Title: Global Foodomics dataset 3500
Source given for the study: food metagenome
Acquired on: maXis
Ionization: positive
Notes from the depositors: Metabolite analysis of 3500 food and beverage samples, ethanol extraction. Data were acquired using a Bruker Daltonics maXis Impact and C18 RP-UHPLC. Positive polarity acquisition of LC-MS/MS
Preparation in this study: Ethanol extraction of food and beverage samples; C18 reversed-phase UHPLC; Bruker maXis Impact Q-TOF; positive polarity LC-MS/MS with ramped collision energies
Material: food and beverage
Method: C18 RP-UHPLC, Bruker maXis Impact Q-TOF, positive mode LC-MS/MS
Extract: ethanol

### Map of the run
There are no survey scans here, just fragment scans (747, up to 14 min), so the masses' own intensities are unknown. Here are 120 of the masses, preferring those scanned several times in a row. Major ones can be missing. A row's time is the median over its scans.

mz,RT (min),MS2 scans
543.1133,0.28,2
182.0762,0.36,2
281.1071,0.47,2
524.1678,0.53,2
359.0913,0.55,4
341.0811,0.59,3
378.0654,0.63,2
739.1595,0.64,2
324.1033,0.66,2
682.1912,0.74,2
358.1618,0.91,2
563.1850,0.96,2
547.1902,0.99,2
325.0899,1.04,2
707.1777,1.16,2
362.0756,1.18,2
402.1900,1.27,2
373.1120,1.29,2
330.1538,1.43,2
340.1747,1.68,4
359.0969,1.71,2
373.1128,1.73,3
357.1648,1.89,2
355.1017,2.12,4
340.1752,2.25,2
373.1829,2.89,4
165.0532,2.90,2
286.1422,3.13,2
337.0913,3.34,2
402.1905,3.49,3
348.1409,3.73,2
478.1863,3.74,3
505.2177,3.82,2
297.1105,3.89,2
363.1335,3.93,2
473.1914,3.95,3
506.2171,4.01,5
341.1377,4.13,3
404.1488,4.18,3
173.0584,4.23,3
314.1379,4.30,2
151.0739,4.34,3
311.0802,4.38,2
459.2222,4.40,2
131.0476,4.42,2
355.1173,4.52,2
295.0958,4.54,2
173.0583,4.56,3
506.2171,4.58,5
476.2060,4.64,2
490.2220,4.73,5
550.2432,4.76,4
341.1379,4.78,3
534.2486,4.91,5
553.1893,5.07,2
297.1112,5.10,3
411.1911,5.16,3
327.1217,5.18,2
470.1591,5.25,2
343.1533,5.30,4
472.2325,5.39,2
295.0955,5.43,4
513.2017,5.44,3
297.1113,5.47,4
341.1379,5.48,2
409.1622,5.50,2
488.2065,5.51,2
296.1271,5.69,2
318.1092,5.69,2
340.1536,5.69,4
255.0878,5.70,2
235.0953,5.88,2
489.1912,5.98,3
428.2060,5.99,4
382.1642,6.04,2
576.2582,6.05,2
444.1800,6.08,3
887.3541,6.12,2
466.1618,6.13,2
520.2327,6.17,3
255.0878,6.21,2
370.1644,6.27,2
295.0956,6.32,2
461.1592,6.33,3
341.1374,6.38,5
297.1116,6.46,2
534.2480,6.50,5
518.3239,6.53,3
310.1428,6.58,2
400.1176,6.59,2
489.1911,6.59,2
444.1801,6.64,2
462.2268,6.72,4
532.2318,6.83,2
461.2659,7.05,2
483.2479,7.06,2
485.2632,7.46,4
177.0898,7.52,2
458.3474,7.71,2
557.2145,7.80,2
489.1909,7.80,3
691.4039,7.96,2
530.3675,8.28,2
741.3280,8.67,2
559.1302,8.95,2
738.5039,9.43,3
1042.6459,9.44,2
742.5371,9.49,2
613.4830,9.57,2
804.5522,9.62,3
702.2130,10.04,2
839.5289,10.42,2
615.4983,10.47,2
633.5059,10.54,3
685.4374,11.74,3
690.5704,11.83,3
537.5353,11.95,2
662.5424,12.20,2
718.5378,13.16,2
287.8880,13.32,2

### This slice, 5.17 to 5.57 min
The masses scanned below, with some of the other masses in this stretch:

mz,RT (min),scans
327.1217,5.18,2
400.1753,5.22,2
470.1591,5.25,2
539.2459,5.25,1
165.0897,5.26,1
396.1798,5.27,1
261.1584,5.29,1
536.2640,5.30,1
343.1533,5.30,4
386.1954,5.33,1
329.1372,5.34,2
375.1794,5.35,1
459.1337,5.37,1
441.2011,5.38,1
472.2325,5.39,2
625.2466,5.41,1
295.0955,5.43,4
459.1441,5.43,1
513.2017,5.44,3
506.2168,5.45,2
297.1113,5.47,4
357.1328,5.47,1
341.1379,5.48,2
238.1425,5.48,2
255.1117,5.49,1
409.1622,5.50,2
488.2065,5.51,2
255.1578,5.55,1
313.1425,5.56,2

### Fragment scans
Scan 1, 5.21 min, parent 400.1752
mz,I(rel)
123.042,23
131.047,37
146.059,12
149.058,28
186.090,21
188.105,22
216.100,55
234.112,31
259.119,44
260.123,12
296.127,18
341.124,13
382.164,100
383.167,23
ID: Ion formula probably C22H26NO6+.
Peaks:
  382.164: C22H24NO5+ loss of H2O
  296.127: C18H18NO3+ loss of C4H8O3
  234.112: C13H16NO3+ loss of C9H10O3
  216.100: C13H14NO2+ loss of C9H12O4
  188.105: C12H14NO+
  186.090: C12H12NO+
  149.058: C9H9O2+
  146.059: C9H8NO+

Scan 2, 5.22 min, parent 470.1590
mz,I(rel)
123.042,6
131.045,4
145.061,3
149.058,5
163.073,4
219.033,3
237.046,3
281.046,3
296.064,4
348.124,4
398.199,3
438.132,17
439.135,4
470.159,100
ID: Neutral losses: CH4O to 438.132.

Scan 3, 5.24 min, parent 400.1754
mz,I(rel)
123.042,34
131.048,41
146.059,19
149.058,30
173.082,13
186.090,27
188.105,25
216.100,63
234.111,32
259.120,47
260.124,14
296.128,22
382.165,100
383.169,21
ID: Ion formula probably C22H26NO6+.
Peaks:
  382.165: C22H24NO5+ loss of H2O
  296.128: C18H18NO3+ loss of C4H8O3
  234.111: C13H16NO3+ loss of C9H10O3
  216.100: C13H14NO2+ loss of C9H12O4
  188.105: C12H14NO+
  186.090: C12H12NO+
  149.058: C9H9O2+
  146.059: C9H8NO+

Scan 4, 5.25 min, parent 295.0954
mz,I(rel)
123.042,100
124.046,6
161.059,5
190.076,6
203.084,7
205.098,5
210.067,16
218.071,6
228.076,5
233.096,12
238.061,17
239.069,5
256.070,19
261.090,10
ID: Composition C18H15O4+; not identified further. This scan alone may not settle the call.
Peaks:
  239.069: C15H11O3+ loss of C3H4O
  233.096: C17H13O+ loss of CH2O3
  205.098: C16H13+ loss of C2H2O4
  203.084: C16H11+ loss of C2H4O4
  161.059: C10H9O2+ loss of C8H6O2

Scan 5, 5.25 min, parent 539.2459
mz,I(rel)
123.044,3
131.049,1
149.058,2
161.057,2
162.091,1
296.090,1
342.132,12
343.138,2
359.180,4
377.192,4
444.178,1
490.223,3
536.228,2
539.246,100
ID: Neutral losses: C6H10O5 to 377.192, C6H12O6 to 359.180.

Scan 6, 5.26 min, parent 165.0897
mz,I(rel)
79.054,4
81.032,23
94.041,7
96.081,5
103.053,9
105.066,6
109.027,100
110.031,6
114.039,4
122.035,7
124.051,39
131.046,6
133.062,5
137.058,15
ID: Composition C10H13O2+; not identified further. Class: Phenols.
Peaks:
  137.058: C8H9O2+ loss of C2H4
  133.062: C9H9O+ loss of CH4O
  109.027: C6H5O2+ loss of C4H8
  103.053: C8H7+ loss of C2H6O2
  81.032: C5H5O+ loss of C5H8O
  79.054: C6H7+ loss of C4H6O2

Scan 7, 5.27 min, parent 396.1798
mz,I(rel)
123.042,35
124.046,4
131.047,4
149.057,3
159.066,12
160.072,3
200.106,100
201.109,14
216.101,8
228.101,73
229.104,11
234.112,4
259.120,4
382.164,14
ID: Ion formula probably C23H26NO5+.
Peaks:
  382.164: C22H24NO5+ loss of CH2
  234.112: C13H16NO3+ loss of C10H10O2
  228.101: C14H14NO2+ loss of C9H12O3
  216.101: C13H14NO2+ loss of C10H12O3
  200.106: C13H14NO+ loss of C10H12O4

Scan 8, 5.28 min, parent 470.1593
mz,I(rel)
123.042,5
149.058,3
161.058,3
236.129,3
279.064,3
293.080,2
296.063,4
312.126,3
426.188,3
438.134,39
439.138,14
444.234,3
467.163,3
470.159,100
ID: Tentative formulas, best first: C25H28NO6S+ 0.10. Neutral losses: CH4O to 438.134.

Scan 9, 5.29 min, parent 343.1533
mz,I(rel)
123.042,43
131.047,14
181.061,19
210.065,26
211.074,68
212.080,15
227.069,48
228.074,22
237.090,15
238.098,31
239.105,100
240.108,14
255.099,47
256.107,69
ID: Ion formula probably C20H23O5+.
Peaks:
  255.099: C16H15O3+ loss of C4H8O2
  239.105: C16H15O2+ loss of C4H8O3
  237.090: C16H13O2+ loss of C4H10O3
  227.069: C14H11O3+ loss of C6H12O2
  211.074: C14H11O2+ loss of C6H12O3
  181.061: C13H9O+ loss of C7H14O4

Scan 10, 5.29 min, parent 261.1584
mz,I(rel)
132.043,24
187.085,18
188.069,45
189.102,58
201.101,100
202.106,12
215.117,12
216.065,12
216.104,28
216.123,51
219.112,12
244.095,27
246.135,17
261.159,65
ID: Likely formula C15H20N2O2 ([M+H]+, ion C15H21N2O2+).
Peaks:
  261.159: precursor
  219.112: C12H15N2O2+ loss of C3H6
  215.117: C13H15N2O+ loss of C2H6O
  201.101: C12H13N2O+ loss of C3H8O
  189.102: C11H13N2O+ loss of C4H8O
  188.069: C11H10NO2+ loss of C4H11N
  187.085: C11H11N2O+ loss of C4H10O
  132.043: C8H6NO+ loss of C7H15NO

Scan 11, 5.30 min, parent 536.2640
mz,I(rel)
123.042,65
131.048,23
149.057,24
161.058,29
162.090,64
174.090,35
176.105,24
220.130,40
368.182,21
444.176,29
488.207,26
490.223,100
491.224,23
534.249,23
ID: Tentative formulas, best first: C31H38NO7+ 0.23. Neutral losses: C2H6O to 490.223.

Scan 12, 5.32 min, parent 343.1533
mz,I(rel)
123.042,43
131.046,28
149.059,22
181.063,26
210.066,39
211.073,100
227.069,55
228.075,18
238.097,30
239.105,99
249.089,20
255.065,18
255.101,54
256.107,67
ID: Ion formula probably C20H23O5+.
Peaks:
  255.101: C16H15O3+ loss of C4H8O2
  255.065: C15H11O4+ loss of C5H12O
  249.089: C17H13O2+
  239.105: C16H15O2+ loss of C4H8O3
  227.069: C14H11O3+ loss of C6H12O2
  211.073: C14H11O2+ loss of C6H12O3
  181.063: C13H9O+ loss of C7H14O4
  149.059: C9H9O2+ loss of C11H14O3

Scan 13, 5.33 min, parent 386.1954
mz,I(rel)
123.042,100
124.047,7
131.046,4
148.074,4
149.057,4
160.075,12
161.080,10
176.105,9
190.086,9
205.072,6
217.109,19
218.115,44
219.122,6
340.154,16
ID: Composition C22H28NO5+; not identified further.
Peaks:
  340.154: C20H22NO4+ loss of C2H6O
  219.122: C10H19O5+ loss of C12H9N
  218.115: C13H16NO2+ loss of C9H12O3
  190.086: C11H12NO2+ loss of C11H16O3
  176.105: C11H14NO+
  161.080: C7H13O4+
  160.075: C10H10NO+
  149.057: C9H9O2+
  148.074: C9H10NO+

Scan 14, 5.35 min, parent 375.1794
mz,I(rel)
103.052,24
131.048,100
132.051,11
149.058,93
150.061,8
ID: Ion formula probably C21H27O6+.
Chance of each structure for C21H26O6 [M+H]+:
  O=C(C=Cc1ccccc1)OCCCCOC(=O)C1(C(=O)O)CCCCC1, p=0.12
  not listed, p=0.88
Peaks:
  149.058: C9H9O2+
  103.052: C8H7+

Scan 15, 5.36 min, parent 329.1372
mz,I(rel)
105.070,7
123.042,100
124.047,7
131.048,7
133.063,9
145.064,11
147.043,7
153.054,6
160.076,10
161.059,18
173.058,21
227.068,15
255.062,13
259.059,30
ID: Composition C19H21O5+; not identified further.
Peaks:
  259.059: C14H11O5+ loss of C5H10
  255.062: C15H11O4+ loss of C4H10O
  227.068: C14H11O3+ loss of C5H10O2
  173.058: C11H9O2+ loss of C8H12O3
  161.059: C10H9O2+ loss of C9H12O3
  153.054: C8H9O3+ loss of C11H12O2
  147.043: C9H7O2+ loss of C10H14O3
  145.064: C10H9O+ loss of C9H12O4
  133.063: C9H9O+ loss of C10H12O4
  105.070: C8H9+

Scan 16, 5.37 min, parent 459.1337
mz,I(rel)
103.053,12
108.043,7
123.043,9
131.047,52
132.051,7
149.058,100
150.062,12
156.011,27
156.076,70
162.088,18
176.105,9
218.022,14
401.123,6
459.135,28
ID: Ion formula probably C21H23N4O6S+.
Peaks:
  401.123: C19H21N4O4S+ loss of C2H2O2
  176.105: C11H14NO+
  162.088: C10H12NO+
  156.076: C6H10N3O2+
  156.011: C6H6NO2S+
  149.058: C9H9O2+
  108.043: C6H6NO+
  103.053: C8H7+

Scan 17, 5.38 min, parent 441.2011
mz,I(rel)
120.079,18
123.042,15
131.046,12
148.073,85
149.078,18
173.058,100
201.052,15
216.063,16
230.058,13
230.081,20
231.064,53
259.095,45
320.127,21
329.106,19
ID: Tentative formulas, best first: C24H29N2O6+ 0.52; C21H33N2O6S+ 0.13. The first would be C24H28N2O6 as [M+H]+. Assuming C24H29N2O6+: assigned product ions: 320.127 C20H18NO3+, 259.095 C15H15O4+, 231.064 C13H11O4+, 216.063 C12H10NO3+, 201.052 C12H9O3+, 173.058 C11H9O2+, 148.073 C9H10NO+, 120.079 C8H10N+.

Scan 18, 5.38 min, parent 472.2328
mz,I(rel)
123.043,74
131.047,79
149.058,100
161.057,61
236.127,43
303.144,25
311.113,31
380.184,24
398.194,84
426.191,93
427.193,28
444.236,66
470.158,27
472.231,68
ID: Tentative formulas, best first: C26H34NO7+ 0.16. Neutral losses: CO to 444.236, C2H6O to 426.191.

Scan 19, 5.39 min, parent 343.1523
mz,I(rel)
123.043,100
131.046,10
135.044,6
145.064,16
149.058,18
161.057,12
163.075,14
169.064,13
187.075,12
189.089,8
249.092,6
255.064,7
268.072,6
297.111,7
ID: Likely formula C20H22O5 ([M+H]+, ion C20H23O5+).
Peaks:
  297.111: C18H17O4+ loss of C2H6O
  255.064: C15H11O4+ loss of C5H12O
  189.089: C12H13O2+ loss of C8H10O3
  187.075: C12H11O2+ loss of C8H12O3
  169.064: C12H9O+ loss of C8H14O4
  163.075: C10H11O2+ loss of C10H12O3
  161.057: C10H9O2+ loss of C10H14O3
  149.058: C9H9O2+ loss of C11H14O3
  145.064: C10H9O+ loss of C10H14O4
  135.044: C8H7O2+

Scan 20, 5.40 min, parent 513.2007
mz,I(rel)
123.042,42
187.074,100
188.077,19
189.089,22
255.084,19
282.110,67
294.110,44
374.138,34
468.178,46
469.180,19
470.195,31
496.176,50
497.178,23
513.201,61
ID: Ion formula probably C26H34NaO9+. This scan alone may not settle the call.

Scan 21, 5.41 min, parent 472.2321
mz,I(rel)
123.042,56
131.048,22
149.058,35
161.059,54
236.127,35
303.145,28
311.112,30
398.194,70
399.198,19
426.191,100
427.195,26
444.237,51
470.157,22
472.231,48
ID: Tentative formulas, best first: C26H34NO7+ 0.25. Neutral losses: CO to 444.237, C2H6O to 426.191.

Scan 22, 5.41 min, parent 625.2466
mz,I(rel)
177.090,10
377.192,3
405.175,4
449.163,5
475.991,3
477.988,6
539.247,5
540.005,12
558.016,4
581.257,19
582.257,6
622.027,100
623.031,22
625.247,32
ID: Composition C36H37N2O8+; not identified further. This scan alone may not settle the call. Much of the strong signal is not assigned to this ion.

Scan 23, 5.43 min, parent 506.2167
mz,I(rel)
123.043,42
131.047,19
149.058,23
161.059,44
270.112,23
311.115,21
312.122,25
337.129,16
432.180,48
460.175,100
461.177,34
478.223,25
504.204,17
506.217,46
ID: Reads as calcium adduct ion (CaC17H39N4O9Na+).

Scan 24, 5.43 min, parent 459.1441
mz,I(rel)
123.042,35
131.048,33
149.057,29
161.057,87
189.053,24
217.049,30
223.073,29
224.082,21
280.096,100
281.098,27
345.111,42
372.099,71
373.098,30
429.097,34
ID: Not annotated.

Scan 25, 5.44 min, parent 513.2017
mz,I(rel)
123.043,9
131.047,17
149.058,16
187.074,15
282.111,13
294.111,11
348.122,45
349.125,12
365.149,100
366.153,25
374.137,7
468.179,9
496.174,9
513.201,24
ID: Likely formula C26H34O9 ([M+Na]+, ion C26H34NaO9+). This scan alone may not settle the call.
Peaks:
  513.201: precursor
  187.074: C12H11O2+
  149.058: C9H9O2+

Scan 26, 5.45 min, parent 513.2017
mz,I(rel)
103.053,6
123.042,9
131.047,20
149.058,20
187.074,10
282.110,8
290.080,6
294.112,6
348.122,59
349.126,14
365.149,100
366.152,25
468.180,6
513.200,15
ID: Ion formula probably C26H34NaO9+. This scan alone may not settle the call.
Peaks:
  513.200: precursor
  187.074: C12H11O2+
  149.058: C9H9O2+
  103.053: C8H7+

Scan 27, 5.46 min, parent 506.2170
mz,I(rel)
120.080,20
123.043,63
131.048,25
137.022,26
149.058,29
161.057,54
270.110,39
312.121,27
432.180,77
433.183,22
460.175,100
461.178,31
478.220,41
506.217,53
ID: Reads as calcium adduct ion (CaC17H39N4O9Na+).

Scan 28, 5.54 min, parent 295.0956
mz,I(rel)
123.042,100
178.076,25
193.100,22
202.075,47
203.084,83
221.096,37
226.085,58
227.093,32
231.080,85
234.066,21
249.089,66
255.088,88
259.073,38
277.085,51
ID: Ion formula probably C18H15O4+.
Chance of each structure for C18H14O4 [M+H]+:
  6a,7-dihydrobenzo[a]anthracene-3,4,9,10-tetrol, Oc1cc2c(cc1O)CC1C=Cc3c(ccc(O)c3O)C1=C2, p=0.14
  not listed, p=0.86
Peaks:
  277.085: C18H13O3+ loss of H2O
  259.073: C18H11O2+ loss of 2 H2O
  249.089: C17H13O2+ loss of CH2O2
  231.080: C17H11O+ loss of CH2O2 + H2O
  221.096: C16H13O+ loss of C2H2O3
  203.084: C16H11+ loss of C2H4O4
  193.100: C15H13+ loss of C3H2O4

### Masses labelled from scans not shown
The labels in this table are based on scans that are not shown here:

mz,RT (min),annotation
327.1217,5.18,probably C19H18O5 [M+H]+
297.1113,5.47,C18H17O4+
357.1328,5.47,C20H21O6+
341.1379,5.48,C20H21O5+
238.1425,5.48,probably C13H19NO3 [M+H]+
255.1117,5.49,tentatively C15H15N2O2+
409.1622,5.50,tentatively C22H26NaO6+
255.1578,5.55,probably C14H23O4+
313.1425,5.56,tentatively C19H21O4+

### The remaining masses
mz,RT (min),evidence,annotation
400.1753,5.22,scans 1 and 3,tentatively C22H26NO6+
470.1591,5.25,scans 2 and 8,unknown
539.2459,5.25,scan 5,unknown
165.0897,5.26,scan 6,C10H13O2+
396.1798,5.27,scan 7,tentatively C23H26NO5+
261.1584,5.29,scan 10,probably C15H20N2O2 [M+H]+
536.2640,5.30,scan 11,unknown
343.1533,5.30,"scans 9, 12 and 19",probably C20H22O5 [M+H]+
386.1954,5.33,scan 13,C22H28NO5+
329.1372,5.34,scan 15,C19H21O5+
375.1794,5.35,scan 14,tentatively C21H27O6+
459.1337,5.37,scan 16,tentatively C21H23N4O6S+
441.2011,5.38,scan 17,unknown
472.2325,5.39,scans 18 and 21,unknown
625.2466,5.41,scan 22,probably C36H37N2O8+ (the spectrum may be mixed)
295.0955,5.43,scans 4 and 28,probably C18H15O4+
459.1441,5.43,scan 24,unknown
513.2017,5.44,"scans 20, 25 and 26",probably C26H34O9 [M+Na]+
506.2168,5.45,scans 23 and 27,probably a calcium adduct ion
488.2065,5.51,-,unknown